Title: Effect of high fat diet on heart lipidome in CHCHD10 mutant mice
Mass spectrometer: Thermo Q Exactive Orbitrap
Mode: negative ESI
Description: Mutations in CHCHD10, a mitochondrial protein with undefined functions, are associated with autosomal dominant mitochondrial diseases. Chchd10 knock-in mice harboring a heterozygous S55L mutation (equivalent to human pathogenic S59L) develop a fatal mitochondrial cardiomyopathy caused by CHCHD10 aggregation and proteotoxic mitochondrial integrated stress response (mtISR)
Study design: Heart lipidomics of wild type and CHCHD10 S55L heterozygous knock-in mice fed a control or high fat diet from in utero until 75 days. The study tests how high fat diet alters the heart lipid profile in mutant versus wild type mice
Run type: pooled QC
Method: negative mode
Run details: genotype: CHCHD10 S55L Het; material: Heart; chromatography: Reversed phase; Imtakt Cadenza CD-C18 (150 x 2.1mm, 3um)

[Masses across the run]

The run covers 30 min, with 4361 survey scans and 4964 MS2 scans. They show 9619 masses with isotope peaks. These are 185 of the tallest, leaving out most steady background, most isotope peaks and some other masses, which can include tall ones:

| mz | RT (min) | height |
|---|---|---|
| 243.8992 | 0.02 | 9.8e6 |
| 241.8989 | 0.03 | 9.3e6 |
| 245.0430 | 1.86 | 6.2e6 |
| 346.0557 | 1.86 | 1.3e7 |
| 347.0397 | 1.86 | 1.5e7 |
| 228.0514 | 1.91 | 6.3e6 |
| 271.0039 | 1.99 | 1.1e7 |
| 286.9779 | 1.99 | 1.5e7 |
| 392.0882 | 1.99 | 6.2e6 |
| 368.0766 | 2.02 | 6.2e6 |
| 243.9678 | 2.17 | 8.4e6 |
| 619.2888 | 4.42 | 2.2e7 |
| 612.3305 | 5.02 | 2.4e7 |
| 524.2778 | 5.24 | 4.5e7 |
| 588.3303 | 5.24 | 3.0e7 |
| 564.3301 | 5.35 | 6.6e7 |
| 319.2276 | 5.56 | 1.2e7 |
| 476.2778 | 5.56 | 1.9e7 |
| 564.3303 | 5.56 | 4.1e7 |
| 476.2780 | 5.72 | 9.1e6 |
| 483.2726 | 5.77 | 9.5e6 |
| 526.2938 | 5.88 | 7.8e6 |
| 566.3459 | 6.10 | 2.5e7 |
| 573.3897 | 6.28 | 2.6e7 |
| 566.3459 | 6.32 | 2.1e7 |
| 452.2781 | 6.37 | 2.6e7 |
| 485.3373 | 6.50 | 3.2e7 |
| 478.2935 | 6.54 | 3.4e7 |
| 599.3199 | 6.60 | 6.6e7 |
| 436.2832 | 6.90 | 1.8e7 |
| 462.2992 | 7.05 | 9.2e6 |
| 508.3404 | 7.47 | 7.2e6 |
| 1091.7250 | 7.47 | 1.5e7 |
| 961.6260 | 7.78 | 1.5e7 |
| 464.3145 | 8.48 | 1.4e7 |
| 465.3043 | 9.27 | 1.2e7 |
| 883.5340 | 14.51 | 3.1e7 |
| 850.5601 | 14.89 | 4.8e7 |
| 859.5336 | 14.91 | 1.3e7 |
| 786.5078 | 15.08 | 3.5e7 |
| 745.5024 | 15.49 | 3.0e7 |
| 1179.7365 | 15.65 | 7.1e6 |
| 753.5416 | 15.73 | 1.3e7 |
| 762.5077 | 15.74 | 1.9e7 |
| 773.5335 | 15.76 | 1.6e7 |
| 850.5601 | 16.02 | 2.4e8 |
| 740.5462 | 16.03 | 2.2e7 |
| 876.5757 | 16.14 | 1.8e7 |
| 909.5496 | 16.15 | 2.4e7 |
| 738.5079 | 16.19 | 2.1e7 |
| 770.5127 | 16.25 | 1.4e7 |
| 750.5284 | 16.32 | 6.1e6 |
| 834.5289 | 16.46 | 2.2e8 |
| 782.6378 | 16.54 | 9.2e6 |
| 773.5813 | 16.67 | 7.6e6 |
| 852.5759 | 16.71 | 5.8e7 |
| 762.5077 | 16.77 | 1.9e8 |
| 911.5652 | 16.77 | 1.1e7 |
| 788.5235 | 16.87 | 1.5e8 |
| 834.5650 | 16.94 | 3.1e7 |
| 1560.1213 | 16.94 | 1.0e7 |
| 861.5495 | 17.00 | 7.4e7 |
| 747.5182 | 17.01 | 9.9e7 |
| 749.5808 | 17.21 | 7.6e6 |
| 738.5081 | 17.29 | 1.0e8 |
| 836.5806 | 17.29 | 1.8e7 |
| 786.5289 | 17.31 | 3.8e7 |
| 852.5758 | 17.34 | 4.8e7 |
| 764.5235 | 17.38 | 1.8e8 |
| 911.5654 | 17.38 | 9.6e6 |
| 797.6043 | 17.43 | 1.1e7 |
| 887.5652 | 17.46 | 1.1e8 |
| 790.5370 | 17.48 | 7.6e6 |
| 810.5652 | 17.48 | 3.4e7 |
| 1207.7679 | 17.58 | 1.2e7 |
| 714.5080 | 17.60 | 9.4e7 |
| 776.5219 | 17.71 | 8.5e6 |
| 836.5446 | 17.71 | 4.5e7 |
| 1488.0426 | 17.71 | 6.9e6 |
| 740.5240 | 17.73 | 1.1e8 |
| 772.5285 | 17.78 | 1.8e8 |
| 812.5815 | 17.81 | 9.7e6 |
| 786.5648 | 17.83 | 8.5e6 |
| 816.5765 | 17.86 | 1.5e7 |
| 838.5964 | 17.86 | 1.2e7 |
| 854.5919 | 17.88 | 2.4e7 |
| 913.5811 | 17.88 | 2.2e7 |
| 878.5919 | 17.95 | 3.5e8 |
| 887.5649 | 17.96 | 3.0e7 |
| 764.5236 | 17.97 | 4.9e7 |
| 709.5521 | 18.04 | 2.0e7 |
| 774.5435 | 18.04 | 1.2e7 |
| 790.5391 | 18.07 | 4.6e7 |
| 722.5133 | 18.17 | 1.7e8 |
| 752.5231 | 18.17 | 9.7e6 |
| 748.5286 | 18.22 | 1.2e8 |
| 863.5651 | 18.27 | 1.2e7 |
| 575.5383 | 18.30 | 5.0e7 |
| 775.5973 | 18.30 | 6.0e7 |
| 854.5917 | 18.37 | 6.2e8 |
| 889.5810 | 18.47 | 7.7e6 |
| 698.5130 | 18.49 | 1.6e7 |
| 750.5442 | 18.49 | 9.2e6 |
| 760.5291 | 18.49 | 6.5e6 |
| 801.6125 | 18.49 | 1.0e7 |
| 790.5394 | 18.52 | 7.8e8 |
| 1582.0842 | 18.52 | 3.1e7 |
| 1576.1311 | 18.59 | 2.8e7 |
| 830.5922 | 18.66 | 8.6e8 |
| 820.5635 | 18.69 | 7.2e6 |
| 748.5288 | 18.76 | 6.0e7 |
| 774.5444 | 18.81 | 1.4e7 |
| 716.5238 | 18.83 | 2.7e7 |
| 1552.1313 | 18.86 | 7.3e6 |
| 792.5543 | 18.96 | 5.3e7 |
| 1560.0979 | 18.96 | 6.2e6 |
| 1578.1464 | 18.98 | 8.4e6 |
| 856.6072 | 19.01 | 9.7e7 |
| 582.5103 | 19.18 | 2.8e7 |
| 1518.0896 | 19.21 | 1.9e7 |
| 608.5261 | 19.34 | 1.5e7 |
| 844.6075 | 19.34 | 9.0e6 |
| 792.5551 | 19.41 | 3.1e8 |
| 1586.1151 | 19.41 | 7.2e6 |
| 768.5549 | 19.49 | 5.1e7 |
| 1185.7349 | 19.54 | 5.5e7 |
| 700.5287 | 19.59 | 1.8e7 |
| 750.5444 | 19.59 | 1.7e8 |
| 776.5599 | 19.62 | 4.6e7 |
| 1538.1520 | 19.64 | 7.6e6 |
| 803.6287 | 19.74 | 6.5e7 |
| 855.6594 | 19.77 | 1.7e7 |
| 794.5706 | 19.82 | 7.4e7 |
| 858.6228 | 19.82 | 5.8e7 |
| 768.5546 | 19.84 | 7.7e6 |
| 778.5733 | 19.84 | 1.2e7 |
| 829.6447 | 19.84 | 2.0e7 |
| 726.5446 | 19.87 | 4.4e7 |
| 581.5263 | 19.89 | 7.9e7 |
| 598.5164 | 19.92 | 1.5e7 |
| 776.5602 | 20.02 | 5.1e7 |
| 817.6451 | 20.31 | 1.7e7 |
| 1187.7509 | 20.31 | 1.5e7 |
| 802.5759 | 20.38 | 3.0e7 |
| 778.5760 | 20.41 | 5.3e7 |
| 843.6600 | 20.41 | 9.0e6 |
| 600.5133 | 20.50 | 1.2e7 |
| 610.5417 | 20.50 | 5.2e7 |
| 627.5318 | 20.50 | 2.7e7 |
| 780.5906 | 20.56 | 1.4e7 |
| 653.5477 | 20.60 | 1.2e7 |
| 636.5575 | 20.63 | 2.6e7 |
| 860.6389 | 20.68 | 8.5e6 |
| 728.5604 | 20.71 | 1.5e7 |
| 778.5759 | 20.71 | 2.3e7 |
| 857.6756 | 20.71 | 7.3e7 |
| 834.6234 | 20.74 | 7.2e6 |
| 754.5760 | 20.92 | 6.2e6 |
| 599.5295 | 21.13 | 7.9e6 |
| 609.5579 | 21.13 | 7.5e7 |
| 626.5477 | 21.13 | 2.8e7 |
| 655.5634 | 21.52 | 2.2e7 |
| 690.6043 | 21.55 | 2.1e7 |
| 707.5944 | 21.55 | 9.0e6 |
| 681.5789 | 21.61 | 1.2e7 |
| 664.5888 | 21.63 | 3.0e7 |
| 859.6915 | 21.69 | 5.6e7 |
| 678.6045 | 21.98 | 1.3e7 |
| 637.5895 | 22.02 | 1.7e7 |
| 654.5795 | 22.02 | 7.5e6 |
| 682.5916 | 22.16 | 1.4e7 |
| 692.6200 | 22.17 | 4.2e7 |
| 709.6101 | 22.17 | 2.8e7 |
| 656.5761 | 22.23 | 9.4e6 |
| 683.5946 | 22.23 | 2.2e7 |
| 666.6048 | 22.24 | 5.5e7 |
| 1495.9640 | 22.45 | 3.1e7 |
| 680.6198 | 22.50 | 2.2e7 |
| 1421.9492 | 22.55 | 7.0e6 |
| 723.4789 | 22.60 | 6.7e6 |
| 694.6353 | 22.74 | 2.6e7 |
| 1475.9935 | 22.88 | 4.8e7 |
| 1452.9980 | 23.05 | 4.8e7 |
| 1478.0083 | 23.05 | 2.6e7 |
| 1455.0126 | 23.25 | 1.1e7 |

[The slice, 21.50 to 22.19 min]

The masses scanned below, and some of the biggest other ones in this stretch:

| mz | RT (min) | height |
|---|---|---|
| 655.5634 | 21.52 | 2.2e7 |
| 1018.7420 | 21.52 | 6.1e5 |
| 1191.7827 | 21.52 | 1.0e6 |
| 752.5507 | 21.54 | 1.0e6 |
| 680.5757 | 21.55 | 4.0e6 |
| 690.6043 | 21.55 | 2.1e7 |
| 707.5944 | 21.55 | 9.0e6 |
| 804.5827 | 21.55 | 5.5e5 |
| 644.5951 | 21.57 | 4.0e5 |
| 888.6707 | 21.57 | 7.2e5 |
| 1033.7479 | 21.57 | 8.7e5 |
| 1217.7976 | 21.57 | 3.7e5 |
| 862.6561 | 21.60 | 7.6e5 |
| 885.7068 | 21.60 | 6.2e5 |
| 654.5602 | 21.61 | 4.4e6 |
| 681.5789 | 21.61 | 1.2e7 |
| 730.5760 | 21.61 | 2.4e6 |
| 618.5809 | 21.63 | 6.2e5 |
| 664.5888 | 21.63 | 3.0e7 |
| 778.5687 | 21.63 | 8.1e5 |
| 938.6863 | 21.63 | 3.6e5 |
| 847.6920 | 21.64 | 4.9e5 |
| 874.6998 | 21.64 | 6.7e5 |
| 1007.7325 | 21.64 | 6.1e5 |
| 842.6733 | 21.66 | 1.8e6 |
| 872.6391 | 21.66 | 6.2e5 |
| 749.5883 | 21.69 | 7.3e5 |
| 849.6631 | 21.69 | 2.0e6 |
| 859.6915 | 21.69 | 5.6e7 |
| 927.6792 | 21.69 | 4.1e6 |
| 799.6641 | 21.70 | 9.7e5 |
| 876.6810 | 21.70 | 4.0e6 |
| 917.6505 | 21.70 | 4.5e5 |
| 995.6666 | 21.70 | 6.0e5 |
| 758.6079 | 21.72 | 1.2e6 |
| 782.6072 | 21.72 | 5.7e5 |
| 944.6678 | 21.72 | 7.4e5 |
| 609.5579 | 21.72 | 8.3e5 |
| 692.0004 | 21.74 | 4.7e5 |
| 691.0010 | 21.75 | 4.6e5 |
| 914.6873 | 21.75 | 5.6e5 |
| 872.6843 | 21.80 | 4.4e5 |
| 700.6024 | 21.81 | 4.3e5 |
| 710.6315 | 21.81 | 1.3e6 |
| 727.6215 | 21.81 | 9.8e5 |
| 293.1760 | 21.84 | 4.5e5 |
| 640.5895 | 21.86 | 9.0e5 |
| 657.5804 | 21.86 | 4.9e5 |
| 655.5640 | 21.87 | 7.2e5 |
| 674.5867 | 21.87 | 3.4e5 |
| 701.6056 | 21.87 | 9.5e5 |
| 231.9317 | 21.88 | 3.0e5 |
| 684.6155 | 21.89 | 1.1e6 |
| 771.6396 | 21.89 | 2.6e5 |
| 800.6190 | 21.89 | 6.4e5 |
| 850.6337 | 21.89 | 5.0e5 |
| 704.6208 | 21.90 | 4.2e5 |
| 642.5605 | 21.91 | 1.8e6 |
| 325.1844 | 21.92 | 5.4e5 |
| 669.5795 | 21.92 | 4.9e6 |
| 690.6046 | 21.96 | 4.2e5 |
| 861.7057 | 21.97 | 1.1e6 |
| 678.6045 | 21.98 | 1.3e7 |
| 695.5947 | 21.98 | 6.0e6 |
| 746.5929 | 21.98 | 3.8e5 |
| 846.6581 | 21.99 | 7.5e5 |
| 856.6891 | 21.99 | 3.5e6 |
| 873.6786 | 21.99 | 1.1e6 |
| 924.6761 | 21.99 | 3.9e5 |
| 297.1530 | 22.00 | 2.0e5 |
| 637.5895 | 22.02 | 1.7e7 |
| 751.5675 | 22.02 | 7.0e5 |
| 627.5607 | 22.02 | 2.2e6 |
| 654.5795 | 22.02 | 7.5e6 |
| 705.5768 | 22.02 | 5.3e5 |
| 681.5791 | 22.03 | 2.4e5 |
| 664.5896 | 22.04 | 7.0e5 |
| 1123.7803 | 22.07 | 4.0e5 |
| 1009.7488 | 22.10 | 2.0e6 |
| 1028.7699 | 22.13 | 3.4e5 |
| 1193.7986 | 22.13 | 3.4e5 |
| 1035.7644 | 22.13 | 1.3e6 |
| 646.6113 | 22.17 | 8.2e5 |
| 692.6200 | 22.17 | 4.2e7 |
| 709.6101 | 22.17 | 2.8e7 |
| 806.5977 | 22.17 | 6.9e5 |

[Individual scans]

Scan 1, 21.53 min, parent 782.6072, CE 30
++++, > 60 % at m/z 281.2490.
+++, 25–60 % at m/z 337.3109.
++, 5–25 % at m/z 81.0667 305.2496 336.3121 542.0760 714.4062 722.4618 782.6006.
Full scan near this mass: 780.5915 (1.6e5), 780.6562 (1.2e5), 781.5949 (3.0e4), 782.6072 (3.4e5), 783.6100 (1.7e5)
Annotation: Ion C45H85NO7P-, likely [M-H]- of C45H86NO7P; structure open. Class: Glycerophospholipids.
Peak assignments: 281.2490: C18H33O2- | 337.3109: C22H41O2- | 782.6006: C45H85NO7P- precursor

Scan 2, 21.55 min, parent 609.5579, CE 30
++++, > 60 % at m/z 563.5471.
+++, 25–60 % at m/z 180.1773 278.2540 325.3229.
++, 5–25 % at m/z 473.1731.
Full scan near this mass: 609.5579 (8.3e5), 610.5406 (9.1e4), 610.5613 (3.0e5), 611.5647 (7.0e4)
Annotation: Ion formula probably C37H73N2O4-.

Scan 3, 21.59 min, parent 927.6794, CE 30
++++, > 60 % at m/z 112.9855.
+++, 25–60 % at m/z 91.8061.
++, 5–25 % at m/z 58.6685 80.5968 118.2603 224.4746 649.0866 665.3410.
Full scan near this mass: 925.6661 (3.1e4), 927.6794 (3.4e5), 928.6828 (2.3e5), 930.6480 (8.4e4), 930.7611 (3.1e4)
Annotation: The ion is C49H97N2NaO10P-. Another ion of the same compound would help confirm this.
Peak assignments: 112.9855: C2H2NaO4-

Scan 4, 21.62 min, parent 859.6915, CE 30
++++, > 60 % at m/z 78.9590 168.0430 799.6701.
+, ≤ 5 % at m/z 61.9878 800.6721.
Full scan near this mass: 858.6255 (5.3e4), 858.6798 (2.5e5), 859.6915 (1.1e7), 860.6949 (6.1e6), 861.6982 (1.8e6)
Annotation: Level 3: SM 42:1;O2 | C47H95N2O6P | [M+HCOO]-.
Peak assignments: 78.9590: O3P- | 168.0430: C4H11NO4P- | 799.6701: C46H92N2O6P- (loss of C2H4O2)

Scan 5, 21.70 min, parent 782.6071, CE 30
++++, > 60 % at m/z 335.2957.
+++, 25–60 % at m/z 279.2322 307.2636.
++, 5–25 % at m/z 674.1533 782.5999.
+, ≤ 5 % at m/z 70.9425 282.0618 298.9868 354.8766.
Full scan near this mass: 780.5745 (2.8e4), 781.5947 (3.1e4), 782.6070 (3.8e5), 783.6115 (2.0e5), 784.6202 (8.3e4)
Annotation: Ion C45H85NO7P-, likely [M-H]- of C45H86NO7P; structure open. Class: Glycerophospholipids.
Peak assignments: 279.2322: C18H31O2- | 307.2636: C20H35O2- | 335.2957: C22H39O2- | 782.5999: C45H85NO7P- precursor

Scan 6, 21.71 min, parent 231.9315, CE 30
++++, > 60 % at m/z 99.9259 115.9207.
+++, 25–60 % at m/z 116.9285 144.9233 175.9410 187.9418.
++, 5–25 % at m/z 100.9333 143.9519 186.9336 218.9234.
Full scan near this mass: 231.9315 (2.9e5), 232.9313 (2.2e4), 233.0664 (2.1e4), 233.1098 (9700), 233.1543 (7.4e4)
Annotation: Reads as inorganic or metal-containing ion.

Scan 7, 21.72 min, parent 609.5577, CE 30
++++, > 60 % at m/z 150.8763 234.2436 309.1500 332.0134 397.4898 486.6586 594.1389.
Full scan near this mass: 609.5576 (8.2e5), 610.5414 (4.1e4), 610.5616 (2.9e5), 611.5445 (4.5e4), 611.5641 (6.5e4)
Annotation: Ion formula probably C37H73N2O4-. This scan alone may not settle the call. Much of the strong signal is not assigned to this ion.

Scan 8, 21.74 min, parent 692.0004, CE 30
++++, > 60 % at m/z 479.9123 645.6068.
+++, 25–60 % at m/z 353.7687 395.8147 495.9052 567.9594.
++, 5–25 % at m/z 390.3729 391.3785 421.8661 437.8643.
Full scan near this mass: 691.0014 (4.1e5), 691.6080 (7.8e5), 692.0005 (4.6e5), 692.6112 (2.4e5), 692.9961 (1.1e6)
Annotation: Reads as inorganic or metal-containing ion. The spectrum may be mixed.

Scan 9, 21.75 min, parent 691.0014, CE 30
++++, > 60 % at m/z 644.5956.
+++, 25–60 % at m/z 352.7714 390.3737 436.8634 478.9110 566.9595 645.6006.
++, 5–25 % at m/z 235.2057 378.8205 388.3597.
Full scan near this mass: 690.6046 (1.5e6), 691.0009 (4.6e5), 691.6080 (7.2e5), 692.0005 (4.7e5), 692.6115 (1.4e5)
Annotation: Reads as inorganic or metal-containing ion. This scan alone may not settle the call. The spectrum may be mixed.

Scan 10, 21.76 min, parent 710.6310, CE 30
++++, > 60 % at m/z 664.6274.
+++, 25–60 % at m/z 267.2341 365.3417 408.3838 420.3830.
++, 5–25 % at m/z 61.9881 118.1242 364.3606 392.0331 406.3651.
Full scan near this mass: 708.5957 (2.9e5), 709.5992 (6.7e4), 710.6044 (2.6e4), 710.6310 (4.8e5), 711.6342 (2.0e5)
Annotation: The ion is C43H84NO6-.

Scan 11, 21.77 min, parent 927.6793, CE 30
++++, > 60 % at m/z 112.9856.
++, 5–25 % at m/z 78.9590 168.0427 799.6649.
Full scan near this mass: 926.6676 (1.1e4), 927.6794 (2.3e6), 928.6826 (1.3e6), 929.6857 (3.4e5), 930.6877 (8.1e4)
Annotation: Elutes with scan 4, and the two masses fit one molecule, C47H95N2O6P, as [M+HCOO]- there and [M+HCOO+HCOONa]- here. The ion is then C49H97N2NaO10P-.
Peak assignments: 78.9590: O3P- | 112.9856: C2H2NaO4-

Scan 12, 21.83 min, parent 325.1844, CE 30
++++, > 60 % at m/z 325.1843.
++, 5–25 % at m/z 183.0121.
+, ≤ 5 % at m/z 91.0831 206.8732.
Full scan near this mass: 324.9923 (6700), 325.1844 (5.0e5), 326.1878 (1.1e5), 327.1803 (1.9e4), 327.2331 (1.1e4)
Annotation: Ion C18H29O3S-, likely [M-H]- of C18H30O3S; structure open. Class: Benzene and substituted derivatives.
Peak assignments: 183.0121: C8H7O3S- | 325.1843: C18H29O3S- precursor

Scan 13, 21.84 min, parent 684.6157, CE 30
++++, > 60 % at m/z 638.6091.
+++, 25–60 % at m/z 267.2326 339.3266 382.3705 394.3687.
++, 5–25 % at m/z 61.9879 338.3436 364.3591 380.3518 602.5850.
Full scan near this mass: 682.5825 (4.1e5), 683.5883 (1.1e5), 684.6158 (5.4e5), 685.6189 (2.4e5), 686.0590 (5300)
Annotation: The ion is C41H82NO6-. Class: Sphingolipids.
Peak assignments: 267.2326: C17H31O2- | 338.3436: C22H44NO- | 339.3266: C22H43O2- | 364.3591: C24H46NO- | 394.3687: C25H48NO2- | 638.6091: C40H80NO4- (loss of CH2O2)

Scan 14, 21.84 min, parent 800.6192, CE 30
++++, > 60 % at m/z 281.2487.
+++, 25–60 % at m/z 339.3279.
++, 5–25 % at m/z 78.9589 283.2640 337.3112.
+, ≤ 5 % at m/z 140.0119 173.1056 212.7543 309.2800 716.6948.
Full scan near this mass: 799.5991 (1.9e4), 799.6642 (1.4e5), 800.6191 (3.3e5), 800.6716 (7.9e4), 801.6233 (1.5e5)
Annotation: Level 3: PE 40:1 | C45H88NO8P | [M-H]-.
Peak assignments: 78.9589: O3P- | 140.0119: C2H7NO4P- | 281.2487: C18H33O2- | 283.2640: C18H35O2- | 309.2800: C20H37O2- | 337.3112: C22H41O2- | 339.3279: C22H43O2-

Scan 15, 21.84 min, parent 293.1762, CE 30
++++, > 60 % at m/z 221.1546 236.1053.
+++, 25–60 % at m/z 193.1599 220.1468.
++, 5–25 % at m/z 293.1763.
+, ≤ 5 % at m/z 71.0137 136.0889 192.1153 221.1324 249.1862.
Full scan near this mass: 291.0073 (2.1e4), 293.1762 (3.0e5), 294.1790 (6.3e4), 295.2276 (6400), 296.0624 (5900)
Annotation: [M-H]- of C17H26O4; probably CC(C)(C)C1=CC(O)(CCC(=O)O)C=C(C(C)(C)C)C1=O or a near isomer. Class: Prenol lipids.
Peak assignments: 193.1599: C13H21O- | 220.1468: C14H20O2-• | 221.1546: C14H21O2- (loss of C3H4O2) | 236.1053: C13H16O4-• | 293.1763: C17H25O4- precursor
Ranked candidates for C17H26O4 [M-H]-: CC(C)(C)C1=CC(O)(CCC(=O)O)C=C(C(C)(C)C)C1=O 0.46 | other 0.54

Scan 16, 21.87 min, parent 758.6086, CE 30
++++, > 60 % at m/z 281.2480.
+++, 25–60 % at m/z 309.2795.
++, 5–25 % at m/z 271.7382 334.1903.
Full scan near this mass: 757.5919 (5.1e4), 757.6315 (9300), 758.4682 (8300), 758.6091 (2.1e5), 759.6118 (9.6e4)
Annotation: Ion formula probably C43H85NO7P-.
Peak assignments: 281.2480: C18H33O2- | 309.2795: C20H37O2-

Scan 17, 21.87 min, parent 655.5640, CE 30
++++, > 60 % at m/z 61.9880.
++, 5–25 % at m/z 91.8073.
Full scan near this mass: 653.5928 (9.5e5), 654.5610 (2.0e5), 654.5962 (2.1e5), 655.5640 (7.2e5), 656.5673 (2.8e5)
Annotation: Ion formula probably C38H75N2O6-. Another ion of the same compound would help confirm this.

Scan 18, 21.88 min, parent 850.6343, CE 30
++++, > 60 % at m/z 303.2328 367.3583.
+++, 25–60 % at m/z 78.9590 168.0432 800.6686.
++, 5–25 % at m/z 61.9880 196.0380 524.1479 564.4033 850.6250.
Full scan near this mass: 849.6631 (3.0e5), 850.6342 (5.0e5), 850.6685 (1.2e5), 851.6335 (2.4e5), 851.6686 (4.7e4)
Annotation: The fragments point to phosphatidylethanolamine: PE 20:4_24:0, C49H90NO8P, [M-H]-.
Peak assignments: 78.9590: O3P- | 168.0432: C4H11NO4P- | 196.0380: C5H11NO5P- | 303.2328: C20H31O2- | 367.3583: C24H47O2- | 564.4033: C29H59NO7P- | 850.6250: C49H89NO8P- precursor

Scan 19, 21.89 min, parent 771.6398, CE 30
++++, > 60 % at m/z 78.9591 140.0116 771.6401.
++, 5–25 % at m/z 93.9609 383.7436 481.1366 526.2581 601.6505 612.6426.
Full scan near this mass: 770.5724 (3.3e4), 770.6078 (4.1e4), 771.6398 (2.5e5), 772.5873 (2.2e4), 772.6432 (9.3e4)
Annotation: Likely the lipid PE-Cer 42:1;O2 (C44H89N2O6P, [M-H]-).
Peak assignments: 78.9591: O3P- | 140.0116: C2H7NO4P- | 771.6401: C44H88N2O6P- precursor

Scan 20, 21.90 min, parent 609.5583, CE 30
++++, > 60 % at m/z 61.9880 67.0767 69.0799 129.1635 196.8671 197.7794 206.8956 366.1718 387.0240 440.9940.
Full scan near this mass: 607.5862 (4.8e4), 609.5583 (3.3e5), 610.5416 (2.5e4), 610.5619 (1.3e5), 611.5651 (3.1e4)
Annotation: Ion formula probably C37H73N2O4-. This scan alone may not settle the call. Much of the strong signal is not assigned to this ion.

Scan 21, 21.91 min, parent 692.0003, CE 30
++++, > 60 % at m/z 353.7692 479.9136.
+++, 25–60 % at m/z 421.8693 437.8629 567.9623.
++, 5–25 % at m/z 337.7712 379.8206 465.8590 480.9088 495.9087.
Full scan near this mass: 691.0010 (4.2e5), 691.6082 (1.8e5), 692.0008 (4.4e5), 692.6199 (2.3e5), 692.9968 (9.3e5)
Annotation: Reads as inorganic or metal-containing ion.

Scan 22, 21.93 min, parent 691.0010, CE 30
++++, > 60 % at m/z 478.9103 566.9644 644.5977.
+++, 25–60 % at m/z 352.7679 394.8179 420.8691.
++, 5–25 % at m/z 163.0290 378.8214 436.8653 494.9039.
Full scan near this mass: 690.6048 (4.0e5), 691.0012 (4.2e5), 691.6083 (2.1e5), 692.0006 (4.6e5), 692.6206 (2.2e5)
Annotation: Reads as inorganic or metal-containing ion. The spectrum may be mixed.

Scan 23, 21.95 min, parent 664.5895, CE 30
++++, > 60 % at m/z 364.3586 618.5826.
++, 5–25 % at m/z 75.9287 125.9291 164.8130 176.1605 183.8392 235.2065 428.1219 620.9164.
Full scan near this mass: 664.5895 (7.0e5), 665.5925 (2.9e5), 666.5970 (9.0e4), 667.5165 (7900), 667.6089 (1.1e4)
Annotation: Ion formula probably C41H78NO5-.
Peak assignments: 235.2065: C16H27O- | 364.3586: C24H46NO- | 618.5826: C40H76NO3- (loss of CH2O2)

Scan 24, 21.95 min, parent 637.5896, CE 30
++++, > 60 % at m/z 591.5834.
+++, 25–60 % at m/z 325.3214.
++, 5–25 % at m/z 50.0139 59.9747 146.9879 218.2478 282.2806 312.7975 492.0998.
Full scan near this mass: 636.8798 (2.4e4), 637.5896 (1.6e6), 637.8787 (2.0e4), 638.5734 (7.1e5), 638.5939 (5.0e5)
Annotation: The ion is C39H77N2O4-.
Peak assignments: 282.2806: C18H36NO- | 325.3214: C20H41N2O- | 591.5834: C38H75N2O2- (loss of CH2O2)

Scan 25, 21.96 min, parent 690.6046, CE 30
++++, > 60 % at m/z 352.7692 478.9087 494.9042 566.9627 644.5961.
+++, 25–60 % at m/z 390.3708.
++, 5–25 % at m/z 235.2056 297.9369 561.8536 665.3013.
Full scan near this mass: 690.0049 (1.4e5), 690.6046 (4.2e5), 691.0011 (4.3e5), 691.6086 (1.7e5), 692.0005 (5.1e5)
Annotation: The ion is C43H80NO5-. Much of the strong signal is not assigned to this ion. The spectrum may be mixed.

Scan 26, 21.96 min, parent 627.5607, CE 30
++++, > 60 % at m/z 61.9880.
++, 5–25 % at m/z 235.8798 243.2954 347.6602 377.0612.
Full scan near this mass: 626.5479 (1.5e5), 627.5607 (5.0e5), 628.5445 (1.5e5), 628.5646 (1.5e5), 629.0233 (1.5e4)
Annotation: Appears at about the same time as scan 24, and the two masses fit one molecule, C38H76N2O2, as [M+HCOO]- there and [M+Cl]- here. Going by this scan only: Reads as inorganic or metal-containing ion.

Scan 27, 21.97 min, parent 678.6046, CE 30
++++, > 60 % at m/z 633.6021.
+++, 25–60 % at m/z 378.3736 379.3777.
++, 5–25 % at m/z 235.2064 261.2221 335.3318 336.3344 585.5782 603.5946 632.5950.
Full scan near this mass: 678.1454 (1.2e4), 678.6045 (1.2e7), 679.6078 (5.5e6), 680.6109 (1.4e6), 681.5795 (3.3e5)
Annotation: Ion formula probably C42H80NO5-.

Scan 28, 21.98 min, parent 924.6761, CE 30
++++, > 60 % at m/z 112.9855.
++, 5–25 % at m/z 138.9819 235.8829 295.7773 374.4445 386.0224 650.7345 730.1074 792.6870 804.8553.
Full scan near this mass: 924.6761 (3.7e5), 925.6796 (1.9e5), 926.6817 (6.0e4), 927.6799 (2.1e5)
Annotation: Ion formula probably C50H95NNaO12-. Another ion of the same compound would help confirm this.
Peak assignments: 112.9855: C2H2NaO4-

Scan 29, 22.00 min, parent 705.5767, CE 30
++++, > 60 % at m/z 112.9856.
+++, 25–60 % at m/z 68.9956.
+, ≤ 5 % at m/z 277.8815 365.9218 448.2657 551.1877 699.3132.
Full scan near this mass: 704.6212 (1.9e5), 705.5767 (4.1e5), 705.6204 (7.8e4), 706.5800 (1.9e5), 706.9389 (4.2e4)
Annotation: Comes out with scan 24, and together they fit one molecule, C38H76N2O2, as [M+HCOO]- there and [M+HCOO+HCOONa]- here. The ion is then C40H78N2NaO6-.
Peak assignments: 68.9956: CH2NaO2- | 112.9856: C2H2NaO4-

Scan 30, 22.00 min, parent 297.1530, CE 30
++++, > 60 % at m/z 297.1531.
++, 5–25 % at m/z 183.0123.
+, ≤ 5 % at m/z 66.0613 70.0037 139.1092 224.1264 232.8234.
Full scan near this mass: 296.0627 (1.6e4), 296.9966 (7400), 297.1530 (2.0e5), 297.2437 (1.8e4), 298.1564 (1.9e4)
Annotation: Ion formula probably C16H25O3S-.

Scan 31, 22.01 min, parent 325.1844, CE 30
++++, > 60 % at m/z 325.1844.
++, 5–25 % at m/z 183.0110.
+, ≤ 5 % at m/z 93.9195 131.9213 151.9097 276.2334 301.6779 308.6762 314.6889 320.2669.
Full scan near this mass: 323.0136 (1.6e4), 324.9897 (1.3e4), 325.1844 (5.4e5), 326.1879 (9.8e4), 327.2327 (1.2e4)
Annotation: Ion formula probably C18H29O3S-.

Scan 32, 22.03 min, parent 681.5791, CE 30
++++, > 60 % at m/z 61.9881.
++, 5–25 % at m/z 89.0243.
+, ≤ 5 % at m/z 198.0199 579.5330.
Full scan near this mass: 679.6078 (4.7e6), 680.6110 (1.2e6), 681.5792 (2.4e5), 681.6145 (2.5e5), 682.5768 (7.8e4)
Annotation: Ion formula probably C40H77N2O6-. The spectrum may be mixed.
Peak assignments: 89.0243: C3H5O3-

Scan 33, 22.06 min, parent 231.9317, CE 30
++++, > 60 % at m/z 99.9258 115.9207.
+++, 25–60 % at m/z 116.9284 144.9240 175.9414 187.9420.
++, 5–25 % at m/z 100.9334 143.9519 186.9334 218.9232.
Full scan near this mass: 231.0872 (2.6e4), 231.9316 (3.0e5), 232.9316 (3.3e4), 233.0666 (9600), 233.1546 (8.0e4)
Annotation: Reads as inorganic or metal-containing ion.

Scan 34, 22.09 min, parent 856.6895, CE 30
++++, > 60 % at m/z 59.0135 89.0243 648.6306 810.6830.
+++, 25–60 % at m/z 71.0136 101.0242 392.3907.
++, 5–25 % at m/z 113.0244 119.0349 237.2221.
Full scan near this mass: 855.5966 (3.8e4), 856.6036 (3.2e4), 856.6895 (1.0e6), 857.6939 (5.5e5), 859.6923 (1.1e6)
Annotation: The ion is C49H94NO10-.
Peak assignments: 59.0135: C2H3O2- | 71.0136: C3H3O2- | 89.0243: C3H5O3- | 101.0242: C4H5O3- | 113.0244: C5H5O3- | 119.0349: C4H7O4- | 237.2221: C16H29O- | 392.3907: C26H50NO- | 648.6306: C42H82NO3- | 810.6830: C48H92NO8- (loss of CH2O2)

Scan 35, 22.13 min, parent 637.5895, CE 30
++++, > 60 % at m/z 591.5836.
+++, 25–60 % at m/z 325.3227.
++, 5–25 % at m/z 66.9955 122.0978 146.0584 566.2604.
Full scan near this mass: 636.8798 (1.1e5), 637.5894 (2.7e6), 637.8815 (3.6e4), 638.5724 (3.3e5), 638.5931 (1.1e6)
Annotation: The ion is C39H77N2O4-.
Peak assignments: 122.0978: C8H12N- | 325.3227: C20H41N2O- | 591.5836: C38H75N2O2- (loss of CH2O2)

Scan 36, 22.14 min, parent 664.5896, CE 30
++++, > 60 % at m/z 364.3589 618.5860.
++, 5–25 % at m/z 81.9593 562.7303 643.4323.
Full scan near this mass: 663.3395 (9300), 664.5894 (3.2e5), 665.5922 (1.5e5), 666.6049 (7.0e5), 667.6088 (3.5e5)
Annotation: Ion formula probably C41H78NO5-.

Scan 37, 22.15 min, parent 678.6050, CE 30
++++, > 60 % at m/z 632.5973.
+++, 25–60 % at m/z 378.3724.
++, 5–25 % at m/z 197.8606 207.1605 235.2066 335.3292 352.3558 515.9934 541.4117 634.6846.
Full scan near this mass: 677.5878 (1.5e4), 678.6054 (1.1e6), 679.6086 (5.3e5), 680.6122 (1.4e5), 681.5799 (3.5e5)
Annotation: The ion is C42H80NO5-. This scan alone may not settle the call.
Peak assignments: 207.1605: C10H23O4- | 235.2066: C16H27O- | 632.5973: C41H78NO3- (loss of CH2O2)

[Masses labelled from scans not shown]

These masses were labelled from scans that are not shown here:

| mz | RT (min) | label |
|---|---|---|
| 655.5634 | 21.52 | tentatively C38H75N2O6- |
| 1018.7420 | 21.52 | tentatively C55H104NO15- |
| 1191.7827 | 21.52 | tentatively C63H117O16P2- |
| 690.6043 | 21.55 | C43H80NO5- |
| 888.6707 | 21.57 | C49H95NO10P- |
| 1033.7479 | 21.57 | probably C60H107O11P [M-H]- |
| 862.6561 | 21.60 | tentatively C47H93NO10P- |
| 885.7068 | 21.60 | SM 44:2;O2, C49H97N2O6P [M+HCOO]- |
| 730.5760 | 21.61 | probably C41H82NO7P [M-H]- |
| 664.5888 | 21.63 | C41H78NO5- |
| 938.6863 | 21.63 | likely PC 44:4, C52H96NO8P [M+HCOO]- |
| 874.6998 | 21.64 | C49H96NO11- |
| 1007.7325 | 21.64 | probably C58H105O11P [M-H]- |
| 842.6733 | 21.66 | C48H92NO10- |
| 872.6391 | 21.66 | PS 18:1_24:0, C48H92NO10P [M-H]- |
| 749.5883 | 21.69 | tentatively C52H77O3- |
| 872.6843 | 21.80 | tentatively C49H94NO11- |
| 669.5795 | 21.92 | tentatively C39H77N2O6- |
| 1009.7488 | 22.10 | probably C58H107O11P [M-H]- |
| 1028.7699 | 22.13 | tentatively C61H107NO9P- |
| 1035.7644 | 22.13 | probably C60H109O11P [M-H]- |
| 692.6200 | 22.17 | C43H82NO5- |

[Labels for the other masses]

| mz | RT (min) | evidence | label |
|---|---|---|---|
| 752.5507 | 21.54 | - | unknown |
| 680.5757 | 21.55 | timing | probably [M+Cl]- of the molecule that gives 690.6043 (C42H79NO3) |
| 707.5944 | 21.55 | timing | probably [M+NO3]- of the molecule that gives 690.6043 (C42H79NO3) |
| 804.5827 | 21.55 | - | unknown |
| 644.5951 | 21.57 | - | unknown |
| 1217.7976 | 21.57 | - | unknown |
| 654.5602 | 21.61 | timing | probably [M+Cl]- of the molecule that gives 664.5888 (C40H77NO3) |
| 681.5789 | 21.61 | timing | probably [M+NO3]- of the molecule that gives 664.5888 (C40H77NO3) |
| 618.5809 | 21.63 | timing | probably [M-H]- of the molecule that gives 664.5888 (C40H77NO3) |
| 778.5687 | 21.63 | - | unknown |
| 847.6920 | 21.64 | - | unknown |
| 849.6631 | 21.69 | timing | probably [M+Cl]- of the molecule that gives 859.6915 (SM 42:1;O2) |
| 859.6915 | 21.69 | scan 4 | SM 42:1;O2, C47H95N2O6P [M+HCOO]- |
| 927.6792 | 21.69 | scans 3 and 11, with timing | probably [M+HCOO+HCOONa]- of the molecule that gives 859.6915 (SM 42:1;O2) |
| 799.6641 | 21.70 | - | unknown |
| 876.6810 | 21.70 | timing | probably [M+NO3]- of the molecule that gives 859.6915 (SM 42:1;O2) |
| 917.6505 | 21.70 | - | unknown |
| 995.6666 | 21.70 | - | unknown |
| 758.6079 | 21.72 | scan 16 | tentatively C43H85NO7P- |
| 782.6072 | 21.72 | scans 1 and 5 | probably C45H86NO7P [M-H]- |
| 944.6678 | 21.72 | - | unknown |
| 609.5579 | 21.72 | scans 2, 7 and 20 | tentatively C37H73N2O4- |
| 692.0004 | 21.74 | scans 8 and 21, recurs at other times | probably an inorganic or metal-containing ion (perhaps background, or a peak's tail) |
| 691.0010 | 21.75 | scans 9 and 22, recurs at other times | probably an inorganic or metal-containing ion (perhaps background, or a peak's tail) |
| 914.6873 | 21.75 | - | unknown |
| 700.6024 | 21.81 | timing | probably [M+Cl]- of the molecule that gives 710.6315 (C42H83NO4) |
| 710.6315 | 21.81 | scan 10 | probably C43H84NO6-, which with 700.6024 and 727.6215 fits [M+HCOO]- of C42H83NO4 |
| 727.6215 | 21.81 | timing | probably [M+NO3]- of the molecule that gives 710.6315 (C42H83NO4) |
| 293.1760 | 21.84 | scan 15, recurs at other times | likely CC(C)(C)C1=CC(O)(CCC(=O)O)C=C(C(C)(C)C)C1=O or an isomer, C17H26O4 [M-H]-, usually a lab contaminant (perhaps background, or a peak's tail) |
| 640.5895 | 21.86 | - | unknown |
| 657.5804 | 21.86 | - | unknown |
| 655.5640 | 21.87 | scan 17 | tentatively C38H75N2O6- |
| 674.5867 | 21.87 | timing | probably [M+Cl]- of the molecule that gives 684.6155 (C40H81NO4) |
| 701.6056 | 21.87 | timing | probably [M+NO3]- of the molecule that gives 684.6155 (C40H81NO4) |
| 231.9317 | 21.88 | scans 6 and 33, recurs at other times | probably an inorganic or metal-containing ion (perhaps background, or a peak's tail) |
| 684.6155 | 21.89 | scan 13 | C41H82NO6-, which with 674.5867 and 701.6056 fits [M+HCOO]- of C40H81NO4 |
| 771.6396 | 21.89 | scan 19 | likely PE-Cer 42:1;O2, C44H89N2O6P [M-H]- |
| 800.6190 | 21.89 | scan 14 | PE 40:1, C45H88NO8P [M-H]- |
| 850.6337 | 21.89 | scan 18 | PE 20:4_24:0, C49H90NO8P [M-H]- |
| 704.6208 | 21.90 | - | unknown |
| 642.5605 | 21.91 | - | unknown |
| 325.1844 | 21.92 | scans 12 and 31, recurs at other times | probably C18H30O3S [M-H]- (perhaps background, or a peak's tail) |
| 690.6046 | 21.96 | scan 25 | probably C43H80NO5- (the spectrum may be mixed) |
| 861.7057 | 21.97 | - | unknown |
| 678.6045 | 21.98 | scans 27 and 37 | tentatively C42H80NO5-, which with 695.5947 and 746.5929 fits [M+HCOO]- of C41H79NO3 |
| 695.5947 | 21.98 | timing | probably [M+NO3]- of the molecule that gives 678.6045 (tentatively C41H79NO3) |
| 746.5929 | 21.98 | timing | probably [M+HCOO+HCOONa]- of the molecule that gives 678.6045 (tentatively C41H79NO3) |
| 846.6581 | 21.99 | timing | probably [M+Cl]- of the molecule that gives 856.6891 (C48H93NO8) |
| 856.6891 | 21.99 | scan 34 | C49H94NO10-, which with 846.6581, 873.6786 and 924.6761 fits [M+HCOO]- of C48H93NO8 |
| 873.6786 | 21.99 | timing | probably [M+NO3]- of the molecule that gives 856.6891 (C48H93NO8) |
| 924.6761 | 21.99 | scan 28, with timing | probably [M+HCOO+HCOONa]- of the molecule that gives 856.6891 (C48H93NO8) |
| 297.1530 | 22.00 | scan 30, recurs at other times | tentatively C16H25O3S- (perhaps background, or a peak's tail) |
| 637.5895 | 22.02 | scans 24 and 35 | C39H77N2O4-, which with 627.5607, 654.5795 and 705.5768 fits [M+HCOO]- of C38H76N2O2 |
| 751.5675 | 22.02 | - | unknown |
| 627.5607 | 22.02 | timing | probably [M+Cl]- of the molecule that gives 637.5895 (C38H76N2O2) |
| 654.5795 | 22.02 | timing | probably [M+NO3]- of the molecule that gives 637.5895 (C38H76N2O2) |
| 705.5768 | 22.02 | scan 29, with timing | probably [M+HCOO+HCOONa]- of the molecule that gives 637.5895 (C38H76N2O2) |
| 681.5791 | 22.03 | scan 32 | tentatively C40H77N2O6- (the spectrum may be mixed) |
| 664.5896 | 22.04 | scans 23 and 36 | tentatively C41H78NO5- |
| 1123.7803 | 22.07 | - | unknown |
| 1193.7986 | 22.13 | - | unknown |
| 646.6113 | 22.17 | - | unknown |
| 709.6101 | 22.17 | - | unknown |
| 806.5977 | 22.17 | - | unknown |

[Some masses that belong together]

- At 21.55 min, 3 masses probably come from one molecule, C42H79NO3: 690.6043 [M+HCOO]-, 680.5757 [M+Cl]- and 707.5944 [M+NO3]-.
- At 21.63 min, 4 masses probably come from one molecule, C40H77NO3: 664.5888 [M+HCOO]-, 618.5809 [M-H]-, 654.5602 [M+Cl]- and 681.5789 [M+NO3]-.
- At 21.69 min, 4 masses probably come from one molecule, SM 42:1;O2 (C47H95N2O6P): 859.6915 [M+HCOO]-, 849.6631 [M+Cl]-, 876.6810 [M+NO3]- and 927.6792 [M+HCOO+HCOONa]-.
- At 21.81 min, 3 masses probably come from one molecule, C42H83NO4: 710.6315 [M+HCOO]-, 700.6024 [M+Cl]- and 727.6215 [M+NO3]-.
- At 21.89 min, 3 masses probably come from one molecule, C40H81NO4: 684.6155 [M+HCOO]-, 674.5867 [M+Cl]- and 701.6056 [M+NO3]-.
- At 21.98 min, 3 masses probably come from one molecule, C41H79NO3: 678.6045 [M+HCOO]-, 695.5947 [M+NO3]- and 746.5929 [M+HCOO+HCOONa]-.
- At 21.99 min, 4 masses probably come from one molecule, C48H93NO8: 856.6891 [M+HCOO]-, 846.6581 [M+Cl]-, 873.6786 [M+NO3]- and 924.6761 [M+HCOO+HCOONa]-.
- At 22.02 min, 4 masses probably come from one molecule, C38H76N2O2: 637.5895 [M+HCOO]-, 627.5607 [M+Cl]-, 654.5795 [M+NO3]- and 705.5768 [M+HCOO+HCOONa]-.